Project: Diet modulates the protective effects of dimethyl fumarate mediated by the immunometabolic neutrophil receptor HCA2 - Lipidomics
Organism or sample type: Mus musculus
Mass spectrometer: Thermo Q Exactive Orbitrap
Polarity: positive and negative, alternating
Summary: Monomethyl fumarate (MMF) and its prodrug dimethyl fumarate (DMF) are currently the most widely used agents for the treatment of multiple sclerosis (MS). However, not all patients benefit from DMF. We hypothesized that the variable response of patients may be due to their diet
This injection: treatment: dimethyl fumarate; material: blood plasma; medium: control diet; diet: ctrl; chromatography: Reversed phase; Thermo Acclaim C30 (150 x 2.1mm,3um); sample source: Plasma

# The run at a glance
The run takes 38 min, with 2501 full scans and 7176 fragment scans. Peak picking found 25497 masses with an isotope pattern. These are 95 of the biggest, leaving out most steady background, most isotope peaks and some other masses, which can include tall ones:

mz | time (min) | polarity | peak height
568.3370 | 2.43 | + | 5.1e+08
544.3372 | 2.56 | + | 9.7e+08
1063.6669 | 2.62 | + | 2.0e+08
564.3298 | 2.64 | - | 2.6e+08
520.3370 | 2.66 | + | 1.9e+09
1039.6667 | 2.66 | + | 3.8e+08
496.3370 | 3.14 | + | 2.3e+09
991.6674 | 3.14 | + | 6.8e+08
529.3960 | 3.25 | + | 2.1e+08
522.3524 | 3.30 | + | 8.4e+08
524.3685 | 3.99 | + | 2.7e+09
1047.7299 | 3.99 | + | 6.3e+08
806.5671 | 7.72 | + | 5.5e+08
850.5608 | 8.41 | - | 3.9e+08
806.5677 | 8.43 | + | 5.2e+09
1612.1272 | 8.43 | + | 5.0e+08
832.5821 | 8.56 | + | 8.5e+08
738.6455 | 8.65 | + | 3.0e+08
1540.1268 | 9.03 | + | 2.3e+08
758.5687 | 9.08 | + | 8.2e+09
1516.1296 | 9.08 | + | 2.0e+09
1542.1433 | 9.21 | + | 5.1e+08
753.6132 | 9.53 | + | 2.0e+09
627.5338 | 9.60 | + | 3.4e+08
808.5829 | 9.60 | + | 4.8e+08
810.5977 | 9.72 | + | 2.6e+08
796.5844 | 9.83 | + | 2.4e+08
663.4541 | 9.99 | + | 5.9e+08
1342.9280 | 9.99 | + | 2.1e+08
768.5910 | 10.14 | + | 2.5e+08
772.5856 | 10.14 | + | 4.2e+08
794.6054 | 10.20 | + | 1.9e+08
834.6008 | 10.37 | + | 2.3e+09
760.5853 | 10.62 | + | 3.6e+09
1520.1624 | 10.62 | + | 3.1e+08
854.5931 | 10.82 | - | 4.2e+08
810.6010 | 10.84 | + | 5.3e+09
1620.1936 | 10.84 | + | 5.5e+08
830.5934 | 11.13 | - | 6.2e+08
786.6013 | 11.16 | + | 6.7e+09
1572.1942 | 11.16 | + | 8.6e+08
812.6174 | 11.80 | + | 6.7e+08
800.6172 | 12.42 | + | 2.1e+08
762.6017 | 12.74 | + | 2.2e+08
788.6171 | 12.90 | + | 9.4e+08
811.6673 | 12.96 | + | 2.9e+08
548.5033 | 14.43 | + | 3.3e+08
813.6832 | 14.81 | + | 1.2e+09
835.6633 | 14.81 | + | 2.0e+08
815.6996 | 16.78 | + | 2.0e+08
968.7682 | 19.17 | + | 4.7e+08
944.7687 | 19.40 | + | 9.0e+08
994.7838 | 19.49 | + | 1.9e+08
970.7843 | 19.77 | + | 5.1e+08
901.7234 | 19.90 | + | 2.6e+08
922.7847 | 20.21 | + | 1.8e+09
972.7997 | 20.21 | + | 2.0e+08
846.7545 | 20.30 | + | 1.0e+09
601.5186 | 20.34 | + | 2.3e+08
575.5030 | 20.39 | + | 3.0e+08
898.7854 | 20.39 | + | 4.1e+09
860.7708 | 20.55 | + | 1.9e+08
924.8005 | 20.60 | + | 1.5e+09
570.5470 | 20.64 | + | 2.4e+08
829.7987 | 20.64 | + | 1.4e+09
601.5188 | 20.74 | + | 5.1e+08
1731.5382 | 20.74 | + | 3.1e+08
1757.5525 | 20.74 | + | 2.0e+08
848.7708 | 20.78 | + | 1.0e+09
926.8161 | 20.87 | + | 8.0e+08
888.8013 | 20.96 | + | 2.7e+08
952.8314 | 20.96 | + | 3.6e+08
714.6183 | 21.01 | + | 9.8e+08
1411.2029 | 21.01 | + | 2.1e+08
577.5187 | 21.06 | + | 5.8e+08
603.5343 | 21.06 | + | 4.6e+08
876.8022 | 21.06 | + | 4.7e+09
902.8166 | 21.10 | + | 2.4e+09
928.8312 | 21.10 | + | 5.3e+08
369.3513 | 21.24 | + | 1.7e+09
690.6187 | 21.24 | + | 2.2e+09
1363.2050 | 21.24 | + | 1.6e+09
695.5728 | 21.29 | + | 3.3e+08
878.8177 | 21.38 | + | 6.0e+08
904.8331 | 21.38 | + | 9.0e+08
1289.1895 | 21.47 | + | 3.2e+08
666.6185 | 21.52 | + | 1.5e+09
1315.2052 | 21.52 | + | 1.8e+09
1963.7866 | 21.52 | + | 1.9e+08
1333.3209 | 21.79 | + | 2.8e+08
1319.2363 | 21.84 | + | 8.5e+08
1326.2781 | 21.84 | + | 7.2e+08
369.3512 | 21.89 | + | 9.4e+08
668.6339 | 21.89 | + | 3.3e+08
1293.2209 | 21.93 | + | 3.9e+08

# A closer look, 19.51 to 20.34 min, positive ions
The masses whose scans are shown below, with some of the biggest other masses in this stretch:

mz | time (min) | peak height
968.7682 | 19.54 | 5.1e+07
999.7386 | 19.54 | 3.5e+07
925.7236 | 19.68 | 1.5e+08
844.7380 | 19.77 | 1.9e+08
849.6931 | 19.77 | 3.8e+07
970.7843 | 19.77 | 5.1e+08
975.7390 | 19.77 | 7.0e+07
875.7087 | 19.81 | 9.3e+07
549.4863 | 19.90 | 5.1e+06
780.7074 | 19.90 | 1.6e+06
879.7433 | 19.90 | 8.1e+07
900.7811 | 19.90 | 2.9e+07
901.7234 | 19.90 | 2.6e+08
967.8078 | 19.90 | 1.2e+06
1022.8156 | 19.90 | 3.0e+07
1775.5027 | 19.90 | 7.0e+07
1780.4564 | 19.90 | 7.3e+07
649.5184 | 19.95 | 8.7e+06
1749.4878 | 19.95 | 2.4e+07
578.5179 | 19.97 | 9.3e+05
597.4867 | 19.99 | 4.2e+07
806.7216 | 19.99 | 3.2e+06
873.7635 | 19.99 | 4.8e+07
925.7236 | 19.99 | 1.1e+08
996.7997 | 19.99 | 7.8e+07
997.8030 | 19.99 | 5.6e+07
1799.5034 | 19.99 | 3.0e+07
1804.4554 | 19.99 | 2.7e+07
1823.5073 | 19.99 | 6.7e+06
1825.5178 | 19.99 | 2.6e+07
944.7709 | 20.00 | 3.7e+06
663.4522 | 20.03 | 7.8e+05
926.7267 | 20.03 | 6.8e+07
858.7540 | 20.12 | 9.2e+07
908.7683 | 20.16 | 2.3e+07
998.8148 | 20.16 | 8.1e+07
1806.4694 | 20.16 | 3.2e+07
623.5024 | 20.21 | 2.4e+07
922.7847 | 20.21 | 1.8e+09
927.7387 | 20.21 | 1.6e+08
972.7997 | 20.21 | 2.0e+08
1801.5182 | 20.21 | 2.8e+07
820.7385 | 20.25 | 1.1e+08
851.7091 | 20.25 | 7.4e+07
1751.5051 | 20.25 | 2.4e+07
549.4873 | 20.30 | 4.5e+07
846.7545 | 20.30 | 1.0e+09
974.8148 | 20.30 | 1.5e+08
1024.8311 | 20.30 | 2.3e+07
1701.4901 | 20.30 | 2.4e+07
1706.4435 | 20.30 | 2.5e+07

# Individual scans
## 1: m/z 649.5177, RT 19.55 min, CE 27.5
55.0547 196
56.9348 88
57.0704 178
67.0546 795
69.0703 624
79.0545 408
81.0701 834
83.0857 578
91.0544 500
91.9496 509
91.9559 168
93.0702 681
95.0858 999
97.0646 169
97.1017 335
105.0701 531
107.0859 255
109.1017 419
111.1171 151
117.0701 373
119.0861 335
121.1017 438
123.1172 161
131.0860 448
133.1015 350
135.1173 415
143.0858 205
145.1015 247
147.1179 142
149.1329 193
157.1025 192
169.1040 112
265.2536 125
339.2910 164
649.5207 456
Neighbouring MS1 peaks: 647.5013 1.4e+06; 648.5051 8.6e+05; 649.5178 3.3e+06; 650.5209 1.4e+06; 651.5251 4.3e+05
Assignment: C43H69O4+; most likely C43H70O5 as [M+H-H2O]+. No structure assigned. Class: Glycerolipids.
Assigned peaks: m/z 649.5207 C43H69O4+ (precursor); m/z 339.2910 C21H39O3+; m/z 265.2536 C18H33O+; m/z 157.1025 C12H13+; m/z 149.1329 C11H17+; m/z 147.1179 C11H15+; m/z 145.1015 C11H13+; m/z 143.0858 C11H11+; m/z 135.1173 C10H15+; m/z 133.1015 C10H13+; m/z 131.0860 C10H11+; m/z 123.1172 C9H15+; m/z 121.1017 C9H13+; m/z 119.0861 C9H11+; m/z 117.0701 C9H9+; m/z 111.1171 C8H15+; m/z 109.1017 C8H13+; m/z 107.0859 C8H11+; m/z 105.0701 C8H9+; m/z 97.1017 C7H13+; m/z 97.0646 C6H9O+; m/z 95.0858 C7H11+; m/z 93.0702 C7H9+; m/z 91.0544 C7H7+; m/z 83.0857 C6H11+; m/z 81.0701 C6H9+; m/z 79.0545 C6H7+; m/z 69.0703 C5H9+; m/z 67.0546 C5H7+; m/z 57.0704 C4H9+; m/z 55.0547 C4H7+

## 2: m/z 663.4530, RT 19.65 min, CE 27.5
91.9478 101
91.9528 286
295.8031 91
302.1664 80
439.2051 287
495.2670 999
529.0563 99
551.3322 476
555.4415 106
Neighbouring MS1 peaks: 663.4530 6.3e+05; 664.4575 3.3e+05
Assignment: [M+H]+ of C42H63O4P; best candidate, uncertain: Tris(2,4-di-tert-butylphenyl)phosphate, CC(C)(C)c1ccc(OP(=O)(Oc2ccc(C(C)(C)C)cc2C(C)(C)C)Oc2ccc(C(C)(C)C)cc2C(C)(C)C)c(C(C)(C)C)c1.
Assigned peaks: m/z 551.3322 C34H48O4P+; m/z 495.2670 C30H40O4P+; m/z 439.2051 C26H32O4P+
Possible structures for C42H63O4P [M+H]+ (probability): 0.67 Tris(2,4-di-tert-butylphenyl)phosphate, CC(C)(C)c1ccc(OP(=O)(Oc2ccc(C(C)(C)C)cc2C(C)(C)C)Oc2ccc(C(C)(C)C)cc2C(C)(C)C)c(C(C)(C)C)c1; 0.07 tris(3,5-ditert-butylphenyl) phosphate, CC(C)(C)c1cc(OP(=O)(Oc2cc(C(C)(C)C)cc(C(C)(C)C)c2)Oc2cc(C(C)(C)C)cc(C(C)(C)C)c2)cc(C(C)(C)C)c1; 0.26 something else

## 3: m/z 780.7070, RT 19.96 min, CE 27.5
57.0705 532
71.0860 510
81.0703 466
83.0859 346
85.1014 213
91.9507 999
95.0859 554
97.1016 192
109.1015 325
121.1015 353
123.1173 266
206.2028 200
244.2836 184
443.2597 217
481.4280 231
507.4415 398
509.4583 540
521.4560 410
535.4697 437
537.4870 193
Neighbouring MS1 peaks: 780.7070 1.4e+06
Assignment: triacylglycerol; TG 45:1; C48H90O6; [M+NH4]+.
Assigned peaks: m/z 537.4870 C34H65O4+; m/z 535.4697 C34H63O4+; m/z 521.4560 C33H61O4+; m/z 509.4583 C32H61O4+; m/z 507.4415 C32H59O4+; m/z 481.4280 C30H57O4+; m/z 123.1173 C9H15+; m/z 121.1015 C9H13+; m/z 109.1015 C8H13+; m/z 97.1016 C7H13+; m/z 95.0859 C7H11+; m/z 85.1014 C6H13+; m/z 83.0859 C6H11+; m/z 81.0703 C6H9+; m/z 71.0860 C5H11+; m/z 57.0705 C4H9+

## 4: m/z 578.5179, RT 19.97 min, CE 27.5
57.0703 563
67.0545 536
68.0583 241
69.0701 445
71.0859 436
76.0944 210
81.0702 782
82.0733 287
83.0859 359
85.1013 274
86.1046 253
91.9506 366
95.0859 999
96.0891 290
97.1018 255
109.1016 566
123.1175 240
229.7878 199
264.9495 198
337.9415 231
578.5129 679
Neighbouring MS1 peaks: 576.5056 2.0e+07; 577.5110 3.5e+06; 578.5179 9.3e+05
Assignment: Ion formula probably C36H68NO4+. This ion alone may not settle the call.
Assigned peaks: m/z 578.5129 C36H68NO4+ (precursor); m/z 123.1175 C9H15+; m/z 109.1016 C8H13+; m/z 97.1018 C7H13+; m/z 95.0859 C7H11+; m/z 85.1013 C6H13+; m/z 83.0859 C6H11+; m/z 81.0702 C6H9+; m/z 71.0859 C5H11+; m/z 69.0701 C5H9+; m/z 67.0545 C5H7+; m/z 57.0703 C4H9+

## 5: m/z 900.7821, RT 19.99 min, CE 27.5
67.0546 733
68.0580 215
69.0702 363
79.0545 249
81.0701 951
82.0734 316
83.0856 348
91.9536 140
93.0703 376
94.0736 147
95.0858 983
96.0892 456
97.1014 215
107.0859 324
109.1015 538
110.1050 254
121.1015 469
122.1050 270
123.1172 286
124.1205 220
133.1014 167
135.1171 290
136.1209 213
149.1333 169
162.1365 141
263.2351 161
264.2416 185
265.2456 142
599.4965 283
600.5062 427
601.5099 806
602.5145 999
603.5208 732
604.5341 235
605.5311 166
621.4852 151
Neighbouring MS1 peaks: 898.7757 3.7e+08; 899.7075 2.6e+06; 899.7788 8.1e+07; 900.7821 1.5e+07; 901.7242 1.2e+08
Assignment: Low-mass fragments fit 149.1333 C11H17+, 135.1171 C10H15+, 133.1014 C10H13+, 123.1172 C9H15+, 121.1015 C9H13+, 109.1015 C8H13+, 107.0859 C8H11+, 97.1014 C7H13+, 95.0858 C7H11+, 93.0703 C7H9+, 83.0856 C6H11+, 81.0701 C6H9+, 79.0545 C6H7+, 69.0702 C5H9+, 67.0546 C5H7+.

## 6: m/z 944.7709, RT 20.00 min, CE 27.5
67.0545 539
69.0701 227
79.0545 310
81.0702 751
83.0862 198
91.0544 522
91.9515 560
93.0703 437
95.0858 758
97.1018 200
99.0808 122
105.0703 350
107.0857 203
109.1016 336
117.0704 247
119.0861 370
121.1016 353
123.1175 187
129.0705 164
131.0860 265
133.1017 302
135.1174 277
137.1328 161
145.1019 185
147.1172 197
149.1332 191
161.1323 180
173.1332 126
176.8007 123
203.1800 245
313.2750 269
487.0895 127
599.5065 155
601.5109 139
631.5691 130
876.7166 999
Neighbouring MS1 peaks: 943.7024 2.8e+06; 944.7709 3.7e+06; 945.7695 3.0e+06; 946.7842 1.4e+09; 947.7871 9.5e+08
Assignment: Ion formula C61H102NO6+; adduct and structure open. Class: Glycerolipids.
Assigned peaks: m/z 876.7166 C56H94NO6+ (C5H8 lost); m/z 631.5691 C41H75O4+; m/z 599.5065 C39H67O4+; m/z 313.2750 C19H37O3+; m/z 203.1800 C15H23+; m/z 173.1332 C13H17+; m/z 161.1323 C12H17+; m/z 149.1332 C11H17+; m/z 147.1172 C11H15+; m/z 145.1019 C11H13+; m/z 137.1328 C10H17+; m/z 135.1174 C10H15+; m/z 133.1017 C10H13+; m/z 131.0860 C10H11+; m/z 129.0705 C10H9+; m/z 123.1175 C9H15+; m/z 121.1016 C9H13+; m/z 119.0861 C9H11+; m/z 117.0704 C9H9+; m/z 109.1016 C8H13+; m/z 107.0857 C8H11+; m/z 105.0703 C8H9+; m/z 99.0808 C6H11O+; m/z 97.1018 C7H13+; m/z 95.0858 C7H11+; m/z 93.0703 C7H9+; m/z 91.0544 C7H7+; m/z 83.0862 C6H11+; m/z 81.0702 C6H9+; m/z 79.0545 C6H7+; m/z 69.0701 C5H9+; m/z 67.0545 C5H7+

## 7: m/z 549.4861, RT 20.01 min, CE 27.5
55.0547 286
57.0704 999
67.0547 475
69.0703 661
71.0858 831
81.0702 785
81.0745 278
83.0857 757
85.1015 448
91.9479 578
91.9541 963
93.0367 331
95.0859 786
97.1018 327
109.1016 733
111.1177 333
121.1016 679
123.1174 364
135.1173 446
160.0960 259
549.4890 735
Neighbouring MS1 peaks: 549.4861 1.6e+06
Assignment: C35H65O4+; most likely C35H66O5 as [M+H-H2O]+. No structure assigned. Class: Glycerolipids.
Assigned peaks: m/z 549.4890 C35H65O4+ (precursor); m/z 135.1173 C10H15+; m/z 123.1174 C9H15+; m/z 121.1016 C9H13+; m/z 111.1177 C8H15+; m/z 109.1016 C8H13+; m/z 97.1018 C7H13+; m/z 95.0859 C7H11+; m/z 85.1015 C6H13+; m/z 83.0857 C6H11+; m/z 81.0702 C6H9+; m/z 71.0858 C5H11+; m/z 69.0703 C5H9+; m/z 67.0547 C5H7+; m/z 57.0704 C4H9+; m/z 55.0547 C4H7+

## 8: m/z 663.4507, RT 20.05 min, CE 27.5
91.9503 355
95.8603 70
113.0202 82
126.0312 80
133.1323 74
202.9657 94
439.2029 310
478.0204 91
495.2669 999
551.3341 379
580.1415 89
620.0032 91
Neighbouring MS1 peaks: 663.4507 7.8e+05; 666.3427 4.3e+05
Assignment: [M+H]+ of C42H63O4P, probably Tris(2,4-di-tert-butylphenyl)phosphate, CC(C)(C)c1ccc(OP(=O)(Oc2ccc(C(C)(C)C)cc2C(C)(C)C)Oc2ccc(C(C)(C)C)cc2C(C)(C)C)c(C(C)(C)C)c1. A better scan would help confirm this.
Assigned peaks: m/z 551.3341 C34H48O4P+; m/z 495.2669 C30H40O4P+; m/z 439.2029 C26H32O4P+
Possible structures for C42H63O4P [M+H]+ (probability): 0.73 Tris(2,4-di-tert-butylphenyl)phosphate, CC(C)(C)c1ccc(OP(=O)(Oc2ccc(C(C)(C)C)cc2C(C)(C)C)Oc2ccc(C(C)(C)C)cc2C(C)(C)C)c(C(C)(C)C)c1; 0.04 tris(3,5-ditert-butylphenyl) phosphate, CC(C)(C)c1cc(OP(=O)(Oc2cc(C(C)(C)C)cc(C(C)(C)C)c2)Oc2cc(C(C)(C)C)cc(C(C)(C)C)c2)cc(C(C)(C)C)c1; 0.23 something else

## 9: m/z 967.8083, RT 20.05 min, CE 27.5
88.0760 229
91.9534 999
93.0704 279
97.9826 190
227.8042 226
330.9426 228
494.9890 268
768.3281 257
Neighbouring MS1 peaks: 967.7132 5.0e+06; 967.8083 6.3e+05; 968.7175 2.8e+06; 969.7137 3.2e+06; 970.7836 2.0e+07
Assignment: Low-mass fragments fit 93.0704 C7H9+, 88.0760 C4H10NO+. The spectrum may be mixed.

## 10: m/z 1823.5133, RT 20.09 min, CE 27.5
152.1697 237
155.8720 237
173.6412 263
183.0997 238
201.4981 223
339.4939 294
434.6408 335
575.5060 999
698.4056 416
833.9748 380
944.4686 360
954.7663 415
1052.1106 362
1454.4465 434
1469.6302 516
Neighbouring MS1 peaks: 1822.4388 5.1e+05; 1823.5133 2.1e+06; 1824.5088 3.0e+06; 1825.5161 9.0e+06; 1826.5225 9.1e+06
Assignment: Ion formula probably C118H200NO12+. This ion alone may not settle the call. Much of the strong signal is not assigned to this ion.

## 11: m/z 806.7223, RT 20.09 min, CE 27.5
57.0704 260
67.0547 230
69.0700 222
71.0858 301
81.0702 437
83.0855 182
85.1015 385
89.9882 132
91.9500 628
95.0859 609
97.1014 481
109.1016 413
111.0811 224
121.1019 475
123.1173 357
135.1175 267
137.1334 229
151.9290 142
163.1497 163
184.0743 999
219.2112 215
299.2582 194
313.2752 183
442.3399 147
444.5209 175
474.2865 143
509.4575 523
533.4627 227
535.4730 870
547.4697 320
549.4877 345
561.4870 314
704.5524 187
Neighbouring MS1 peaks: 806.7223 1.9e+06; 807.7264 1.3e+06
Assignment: Lipid: TG 47:2 (C50H92O6, [M+NH4]+). Sum composition; the individual chains are not resolved.
Assigned peaks: m/z 561.4870 C36H65O4+; m/z 549.4877 C35H65O4+; m/z 547.4697 C35H63O4+; m/z 535.4730 C34H63O4+; m/z 533.4627 C34H61O4+; m/z 509.4575 C32H61O4+; m/z 313.2752 C19H37O3+; m/z 299.2582 C18H35O3+; m/z 219.2112 C16H27+; m/z 163.1497 C12H19+; m/z 137.1334 C10H17+; m/z 135.1175 C10H15+; m/z 123.1173 C9H15+; m/z 121.1019 C9H13+; m/z 111.0811 C7H11O+; m/z 109.1016 C8H13+; m/z 97.1014 C7H13+; m/z 95.0859 C7H11+; m/z 85.1015 C6H13+; m/z 83.0855 C6H11+; m/z 81.0702 C6H9+; m/z 71.0858 C5H11+; m/z 69.0700 C5H9+; m/z 67.0547 C5H7+; m/z 57.0704 C4H9+

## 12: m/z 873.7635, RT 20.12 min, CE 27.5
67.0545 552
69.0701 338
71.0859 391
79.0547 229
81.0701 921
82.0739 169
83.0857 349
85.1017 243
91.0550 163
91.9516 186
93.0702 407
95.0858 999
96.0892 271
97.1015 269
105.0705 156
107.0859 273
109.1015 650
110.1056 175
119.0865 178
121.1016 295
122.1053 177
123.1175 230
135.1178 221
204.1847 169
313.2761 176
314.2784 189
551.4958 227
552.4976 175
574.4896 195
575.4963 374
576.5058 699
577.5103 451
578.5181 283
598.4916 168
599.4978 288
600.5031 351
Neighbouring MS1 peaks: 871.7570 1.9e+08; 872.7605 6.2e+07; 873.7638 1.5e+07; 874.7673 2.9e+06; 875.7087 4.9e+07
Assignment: Ion formula probably C54H101N2O6+. This ion alone may not settle the call.
Assigned peaks: m/z 600.5031 C38H66NO4+; m/z 599.4978 C34H67N2O6+; m/z 578.5181 C36H68NO4+; m/z 574.4896 C36H64NO4+; m/z 552.4976 C34H66NO4+; m/z 313.2761 C19H37O3+; m/z 135.1178 C10H15+; m/z 123.1175 C9H15+; m/z 121.1016 C9H13+; m/z 119.0865 C9H11+; m/z 109.1015 C8H13+; m/z 107.0859 C8H11+; m/z 105.0705 C8H9+; m/z 97.1015 C7H13+; m/z 95.0858 C7H11+; m/z 93.0702 C7H9+; m/z 91.0550 C7H7+; m/z 85.1017 C6H13+; m/z 83.0857 C6H11+; m/z 81.0701 C6H9+; m/z 79.0547 C6H7+; m/z 71.0859 C5H11+; m/z 69.0701 C5H9+; m/z 67.0545 C5H7+

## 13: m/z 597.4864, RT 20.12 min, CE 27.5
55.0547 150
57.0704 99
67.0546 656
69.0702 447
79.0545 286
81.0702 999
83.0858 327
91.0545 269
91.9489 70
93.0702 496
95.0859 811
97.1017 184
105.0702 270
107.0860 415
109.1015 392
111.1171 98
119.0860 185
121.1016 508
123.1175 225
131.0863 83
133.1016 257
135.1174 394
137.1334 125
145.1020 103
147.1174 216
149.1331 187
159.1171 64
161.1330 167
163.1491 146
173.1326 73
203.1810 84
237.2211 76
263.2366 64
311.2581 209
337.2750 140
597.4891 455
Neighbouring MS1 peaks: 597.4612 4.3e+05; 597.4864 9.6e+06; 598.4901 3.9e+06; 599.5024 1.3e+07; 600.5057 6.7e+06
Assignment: Ion formula probably C39H65O4+.
Assigned peaks: m/z 597.4891 C39H65O4+ (precursor); m/z 337.2750 C21H37O3+; m/z 311.2581 C19H35O3+; m/z 263.2366 C18H31O+; m/z 237.2211 C16H29O+; m/z 203.1810 C15H23+; m/z 173.1326 C13H17+; m/z 163.1491 C12H19+; m/z 161.1330 C12H17+; m/z 159.1171 C12H15+; m/z 149.1331 C11H17+; m/z 147.1174 C11H15+; m/z 145.1020 C11H13+; m/z 137.1334 C10H17+; m/z 135.1174 C10H15+; m/z 133.1016 C10H13+; m/z 131.0863 C10H11+; m/z 123.1175 C9H15+; m/z 121.1016 C9H13+; m/z 119.0860 C9H11+; m/z 111.1171 C8H15+; m/z 109.1015 C8H13+; m/z 107.0860 C8H11+; m/z 105.0702 C8H9+; m/z 97.1017 C7H13+; m/z 95.0859 C7H11+; m/z 93.0702 C7H9+; m/z 91.0545 C7H7+; m/z 83.0858 C6H11+; m/z 81.0702 C6H9+; m/z 79.0545 C6H7+; m/z 69.0702 C5H9+; m/z 67.0546 C5H7+; m/z 57.0704 C4H9+; m/z 55.0547 C4H7+

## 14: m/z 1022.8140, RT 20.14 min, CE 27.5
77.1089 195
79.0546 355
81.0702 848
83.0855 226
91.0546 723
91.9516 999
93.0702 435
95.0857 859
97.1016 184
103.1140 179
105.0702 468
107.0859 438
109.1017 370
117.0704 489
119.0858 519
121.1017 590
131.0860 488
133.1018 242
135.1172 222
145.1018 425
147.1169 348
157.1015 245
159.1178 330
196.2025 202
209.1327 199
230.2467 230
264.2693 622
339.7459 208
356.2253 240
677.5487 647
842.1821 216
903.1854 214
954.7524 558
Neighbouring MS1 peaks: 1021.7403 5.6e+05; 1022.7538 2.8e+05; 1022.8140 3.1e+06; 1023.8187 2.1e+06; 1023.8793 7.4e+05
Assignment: Ion formula probably C67H108NO6+. A better scan would help confirm this.
Assigned peaks: m/z 954.7524 C62H100NO6+ (C5H8 lost); m/z 677.5487 C45H73O4+; m/z 356.2253 C22H30NO3+; m/z 264.2693 C18H34N+; m/z 230.2467 C14H32NO+; m/z 209.1327 C16H17+; m/z 159.1178 C12H15+; m/z 157.1015 C12H13+; m/z 147.1169 C11H15+; m/z 145.1018 C11H13+; m/z 135.1172 C10H15+; m/z 133.1018 C10H13+; m/z 131.0860 C10H11+; m/z 121.1017 C9H13+; m/z 119.0858 C9H11+; m/z 117.0704 C9H9+; m/z 109.1017 C8H13+; m/z 107.0859 C8H11+; m/z 105.0702 C8H9+; m/z 97.1016 C7H13+; m/z 95.0857 C7H11+; m/z 93.0702 C7H9+; m/z 91.0546 C7H7+; m/z 83.0855 C6H11+; m/z 81.0702 C6H9+; m/z 79.0546 C6H7+

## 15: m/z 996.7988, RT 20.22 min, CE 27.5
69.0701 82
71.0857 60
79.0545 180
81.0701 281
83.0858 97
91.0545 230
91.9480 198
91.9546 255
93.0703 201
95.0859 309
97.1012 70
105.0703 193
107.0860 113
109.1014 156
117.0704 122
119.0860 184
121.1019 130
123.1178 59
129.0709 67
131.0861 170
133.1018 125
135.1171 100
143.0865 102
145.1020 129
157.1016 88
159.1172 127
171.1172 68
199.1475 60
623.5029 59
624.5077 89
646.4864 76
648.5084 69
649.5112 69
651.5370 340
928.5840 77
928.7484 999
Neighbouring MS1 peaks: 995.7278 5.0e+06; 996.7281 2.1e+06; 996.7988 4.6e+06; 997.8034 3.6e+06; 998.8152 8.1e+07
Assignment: Ion formula probably C65H106NO6+.
Assigned peaks: m/z 928.7484 C60H98NO6+ (C5H8 lost); m/z 651.5370 C43H71O4+; m/z 646.4864 C42H64NO4+; m/z 623.5029 C41H67O4+; m/z 199.1475 C15H19+; m/z 171.1172 C13H15+; m/z 159.1172 C12H15+; m/z 157.1016 C12H13+; m/z 145.1020 C11H13+; m/z 143.0865 C11H11+; m/z 135.1171 C10H15+; m/z 133.1018 C10H13+; m/z 131.0861 C10H11+; m/z 129.0709 C10H9+; m/z 123.1178 C9H15+; m/z 121.1019 C9H13+; m/z 119.0860 C9H11+; m/z 117.0704 C9H9+; m/z 109.1014 C8H13+; m/z 107.0860 C8H11+; m/z 105.0703 C8H9+; m/z 97.1012 C7H13+; m/z 95.0859 C7H11+; m/z 93.0703 C7H9+; m/z 91.0545 C7H7+; m/z 83.0858 C6H11+; m/z 81.0701 C6H9+; m/z 79.0545 C6H7+; m/z 71.0857 C5H11+; m/z 69.0701 C5H9+

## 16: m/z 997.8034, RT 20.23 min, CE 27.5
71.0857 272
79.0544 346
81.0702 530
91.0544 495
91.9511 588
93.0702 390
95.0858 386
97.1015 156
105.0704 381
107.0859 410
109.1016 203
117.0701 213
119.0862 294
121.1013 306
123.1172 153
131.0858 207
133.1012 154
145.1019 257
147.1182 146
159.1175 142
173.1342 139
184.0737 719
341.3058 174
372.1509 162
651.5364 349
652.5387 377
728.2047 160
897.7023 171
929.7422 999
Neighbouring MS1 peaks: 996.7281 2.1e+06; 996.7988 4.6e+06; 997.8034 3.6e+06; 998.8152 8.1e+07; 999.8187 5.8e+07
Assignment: Mass differences fit C5H8 to 929.7422. Low-mass fragments fit 173.1342 C13H17+, 159.1175 C12H15+, 147.1182 C11H15+, 145.1019 C11H13+, 131.0858 C10H11+, 123.1172 C9H15+, 121.1013 C9H13+, 119.0862 C9H11+, 117.0701 C9H9+, 109.1016 C8H13+, 107.0859 C8H11+, 105.0704 C8H9+, 97.1015 C7H13+, 95.0858 C7H11+, 93.0702 C7H9+, 91.0544 C7H7+, 81.0702 C6H9+, 79.0544 C6H7+, 71.0857 C5H11+.

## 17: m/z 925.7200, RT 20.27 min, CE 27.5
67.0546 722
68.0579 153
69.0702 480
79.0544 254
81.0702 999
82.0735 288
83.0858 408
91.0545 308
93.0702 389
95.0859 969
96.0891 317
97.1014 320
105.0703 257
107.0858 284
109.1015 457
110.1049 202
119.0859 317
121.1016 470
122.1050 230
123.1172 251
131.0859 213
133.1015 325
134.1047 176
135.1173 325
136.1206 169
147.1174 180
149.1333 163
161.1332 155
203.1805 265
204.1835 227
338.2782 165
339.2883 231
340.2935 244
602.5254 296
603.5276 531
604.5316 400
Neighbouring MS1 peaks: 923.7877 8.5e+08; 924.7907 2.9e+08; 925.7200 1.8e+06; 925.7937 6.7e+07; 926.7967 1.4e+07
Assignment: Ion formula probably C59H98NaO6+. The spectrum may be mixed.
Assigned peaks: m/z 203.1805 C15H23+; m/z 161.1332 C12H17+; m/z 149.1333 C11H17+; m/z 147.1174 C11H15+; m/z 135.1173 C10H15+; m/z 133.1015 C10H13+; m/z 131.0859 C10H11+; m/z 123.1172 C9H15+; m/z 121.1016 C9H13+; m/z 119.0859 C9H11+; m/z 109.1015 C8H13+; m/z 107.0858 C8H11+; m/z 105.0703 C8H9+; m/z 97.1014 C7H13+; m/z 95.0859 C7H11+; m/z 93.0702 C7H9+; m/z 91.0545 C7H7+; m/z 83.0858 C6H11+; m/z 81.0702 C6H9+; m/z 79.0544 C6H7+; m/z 69.0702 C5H9+; m/z 67.0546 C5H7+

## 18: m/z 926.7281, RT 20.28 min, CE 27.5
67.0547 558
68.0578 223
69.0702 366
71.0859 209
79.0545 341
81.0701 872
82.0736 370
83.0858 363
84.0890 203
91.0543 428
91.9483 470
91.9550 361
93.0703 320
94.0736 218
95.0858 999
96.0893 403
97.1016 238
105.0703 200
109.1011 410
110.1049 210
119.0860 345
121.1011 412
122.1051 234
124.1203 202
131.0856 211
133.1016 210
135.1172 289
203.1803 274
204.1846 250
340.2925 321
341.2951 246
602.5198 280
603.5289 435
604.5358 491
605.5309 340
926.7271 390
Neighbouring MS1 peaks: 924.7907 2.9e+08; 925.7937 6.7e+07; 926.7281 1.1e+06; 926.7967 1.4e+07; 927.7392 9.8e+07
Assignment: Ion formula probably C59H98NaO6+. The spectrum may be mixed.

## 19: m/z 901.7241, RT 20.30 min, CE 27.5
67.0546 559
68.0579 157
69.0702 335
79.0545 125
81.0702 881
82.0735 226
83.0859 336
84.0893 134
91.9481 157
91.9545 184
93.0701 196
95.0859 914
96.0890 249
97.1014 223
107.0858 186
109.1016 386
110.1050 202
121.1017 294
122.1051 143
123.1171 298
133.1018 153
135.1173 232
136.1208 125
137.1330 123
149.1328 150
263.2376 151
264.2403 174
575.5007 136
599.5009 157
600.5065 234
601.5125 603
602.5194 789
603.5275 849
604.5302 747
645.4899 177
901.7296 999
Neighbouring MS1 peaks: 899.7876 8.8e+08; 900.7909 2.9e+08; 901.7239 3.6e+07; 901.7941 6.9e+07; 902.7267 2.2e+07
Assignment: Ion formula probably C57H98NaO6+. The spectrum may be mixed.
Assigned peaks: m/z 901.7296 C57H98NaO6+ (precursor); m/z 645.4899 C41H66NaO4+; m/z 149.1328 C11H17+; m/z 137.1330 C10H17+; m/z 135.1173 C10H15+; m/z 133.1018 C10H13+; m/z 123.1171 C9H15+; m/z 121.1017 C9H13+; m/z 109.1016 C8H13+; m/z 107.0858 C8H11+; m/z 97.1014 C7H13+; m/z 95.0859 C7H11+; m/z 93.0701 C7H9+; m/z 83.0859 C6H11+; m/z 81.0702 C6H9+; m/z 79.0545 C6H7+; m/z 69.0702 C5H9+; m/z 67.0546 C5H7+

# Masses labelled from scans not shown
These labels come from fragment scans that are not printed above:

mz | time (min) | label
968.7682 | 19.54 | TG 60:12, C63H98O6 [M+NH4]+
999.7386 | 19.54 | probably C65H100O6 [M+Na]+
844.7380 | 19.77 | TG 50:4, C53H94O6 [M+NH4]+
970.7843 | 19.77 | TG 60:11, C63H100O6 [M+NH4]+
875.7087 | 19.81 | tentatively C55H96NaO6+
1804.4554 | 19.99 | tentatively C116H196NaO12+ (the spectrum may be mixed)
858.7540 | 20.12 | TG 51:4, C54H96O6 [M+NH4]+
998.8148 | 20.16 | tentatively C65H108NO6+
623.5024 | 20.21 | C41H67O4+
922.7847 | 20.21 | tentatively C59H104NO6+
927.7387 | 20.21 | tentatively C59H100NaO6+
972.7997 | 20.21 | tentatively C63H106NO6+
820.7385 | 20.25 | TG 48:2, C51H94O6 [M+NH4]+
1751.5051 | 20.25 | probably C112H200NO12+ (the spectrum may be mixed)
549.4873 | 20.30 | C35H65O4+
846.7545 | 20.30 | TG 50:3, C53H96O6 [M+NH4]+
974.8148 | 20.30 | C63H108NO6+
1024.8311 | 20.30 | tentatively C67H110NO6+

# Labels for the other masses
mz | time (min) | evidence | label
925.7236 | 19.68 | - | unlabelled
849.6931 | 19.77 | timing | probably [M+Na]+ of the molecule that gives 844.7380 (TG 50:4)
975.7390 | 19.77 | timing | probably [M+Na]+ of the molecule that gives 970.7843 (TG 60:11)
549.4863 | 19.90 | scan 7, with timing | C35H65O4+, probably an in-source fragment of the molecule that gives 806.7216 (TG 47:2)
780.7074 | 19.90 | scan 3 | TG 45:1, C48H90O6 [M+NH4]+
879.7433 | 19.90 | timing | probably [M+H]+ of the molecule that gives 901.7234 (tentatively C57H98O6)
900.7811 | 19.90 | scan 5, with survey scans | probably an isotope peak of 896.7697
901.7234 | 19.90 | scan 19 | tentatively C57H98NaO6+ (the spectrum may be mixed), which with 879.7433, 1780.4564 and 1775.5027 fits [M+Na]+ of C57H98O6
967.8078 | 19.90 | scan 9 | unlabelled
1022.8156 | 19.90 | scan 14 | tentatively C67H108NO6+
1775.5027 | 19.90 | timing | probably [2M+NH4]+ of the molecule that gives 901.7234 (tentatively C57H98O6)
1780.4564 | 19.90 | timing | probably [2M+Na]+ of the molecule that gives 901.7234 (tentatively C57H98O6)
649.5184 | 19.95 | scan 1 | probably C43H70O5 [M+H-H2O]+
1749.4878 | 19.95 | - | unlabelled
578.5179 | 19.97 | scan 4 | tentatively C36H68NO4+
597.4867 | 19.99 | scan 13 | tentatively C39H65O4+
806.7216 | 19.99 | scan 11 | TG 47:2, C50H92O6 [M+NH4]+
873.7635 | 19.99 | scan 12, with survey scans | probably an isotope peak of 870.7542, and not the ion that its scan alone suggests
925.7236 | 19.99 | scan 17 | tentatively C59H98NaO6+ (the spectrum may be mixed)
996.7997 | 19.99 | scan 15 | tentatively C65H106NO6+
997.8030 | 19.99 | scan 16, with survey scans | probably an isotope peak of 996.7997
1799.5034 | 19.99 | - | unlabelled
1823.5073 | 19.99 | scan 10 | tentatively C118H200NO12+ (the spectrum may be mixed)
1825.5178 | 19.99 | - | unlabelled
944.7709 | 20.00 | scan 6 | C61H102NO6+
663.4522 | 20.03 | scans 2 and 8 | likely Tris(2,4-di-tert-butylphenyl)phosphate, C42H63O4P [M+H]+, usually a lab contaminant
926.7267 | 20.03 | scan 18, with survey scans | probably an isotope peak of 925.7236
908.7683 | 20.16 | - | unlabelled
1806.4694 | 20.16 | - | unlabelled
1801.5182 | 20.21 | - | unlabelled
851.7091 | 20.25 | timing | probably [M+Na]+ of the molecule that gives 846.7545 (TG 50:3)
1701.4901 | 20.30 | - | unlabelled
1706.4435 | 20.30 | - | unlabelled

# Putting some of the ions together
- At 19.77 min, 2 masses probably come from one molecule, TG 60:11 (C63H100O6): 970.7843 [M+NH4]+ and 975.7390 [M+Na]+.
- At 19.77 min, 2 masses probably come from one molecule, TG 50:4 (C53H94O6): 844.7380 [M+NH4]+ and 849.6931 [M+Na]+.
- At 19.90 min, 4 masses probably come from one molecule, C57H98O6: 901.7234 [M+Na]+, 879.7433 [M+H]+, 1780.4564 [2M+Na]+ and 1775.5027 [2M+NH4]+.
- At 19.99 min, 2 masses probably come from one molecule, TG 47:2 (C50H92O6): 806.7216 [M+NH4]+ and 549.4863 fragment.
- At 20.30 min, 2 masses probably come from one molecule, TG 50:3 (C53H96O6): 846.7545 [M+NH4]+ and 851.7091 [M+Na]+.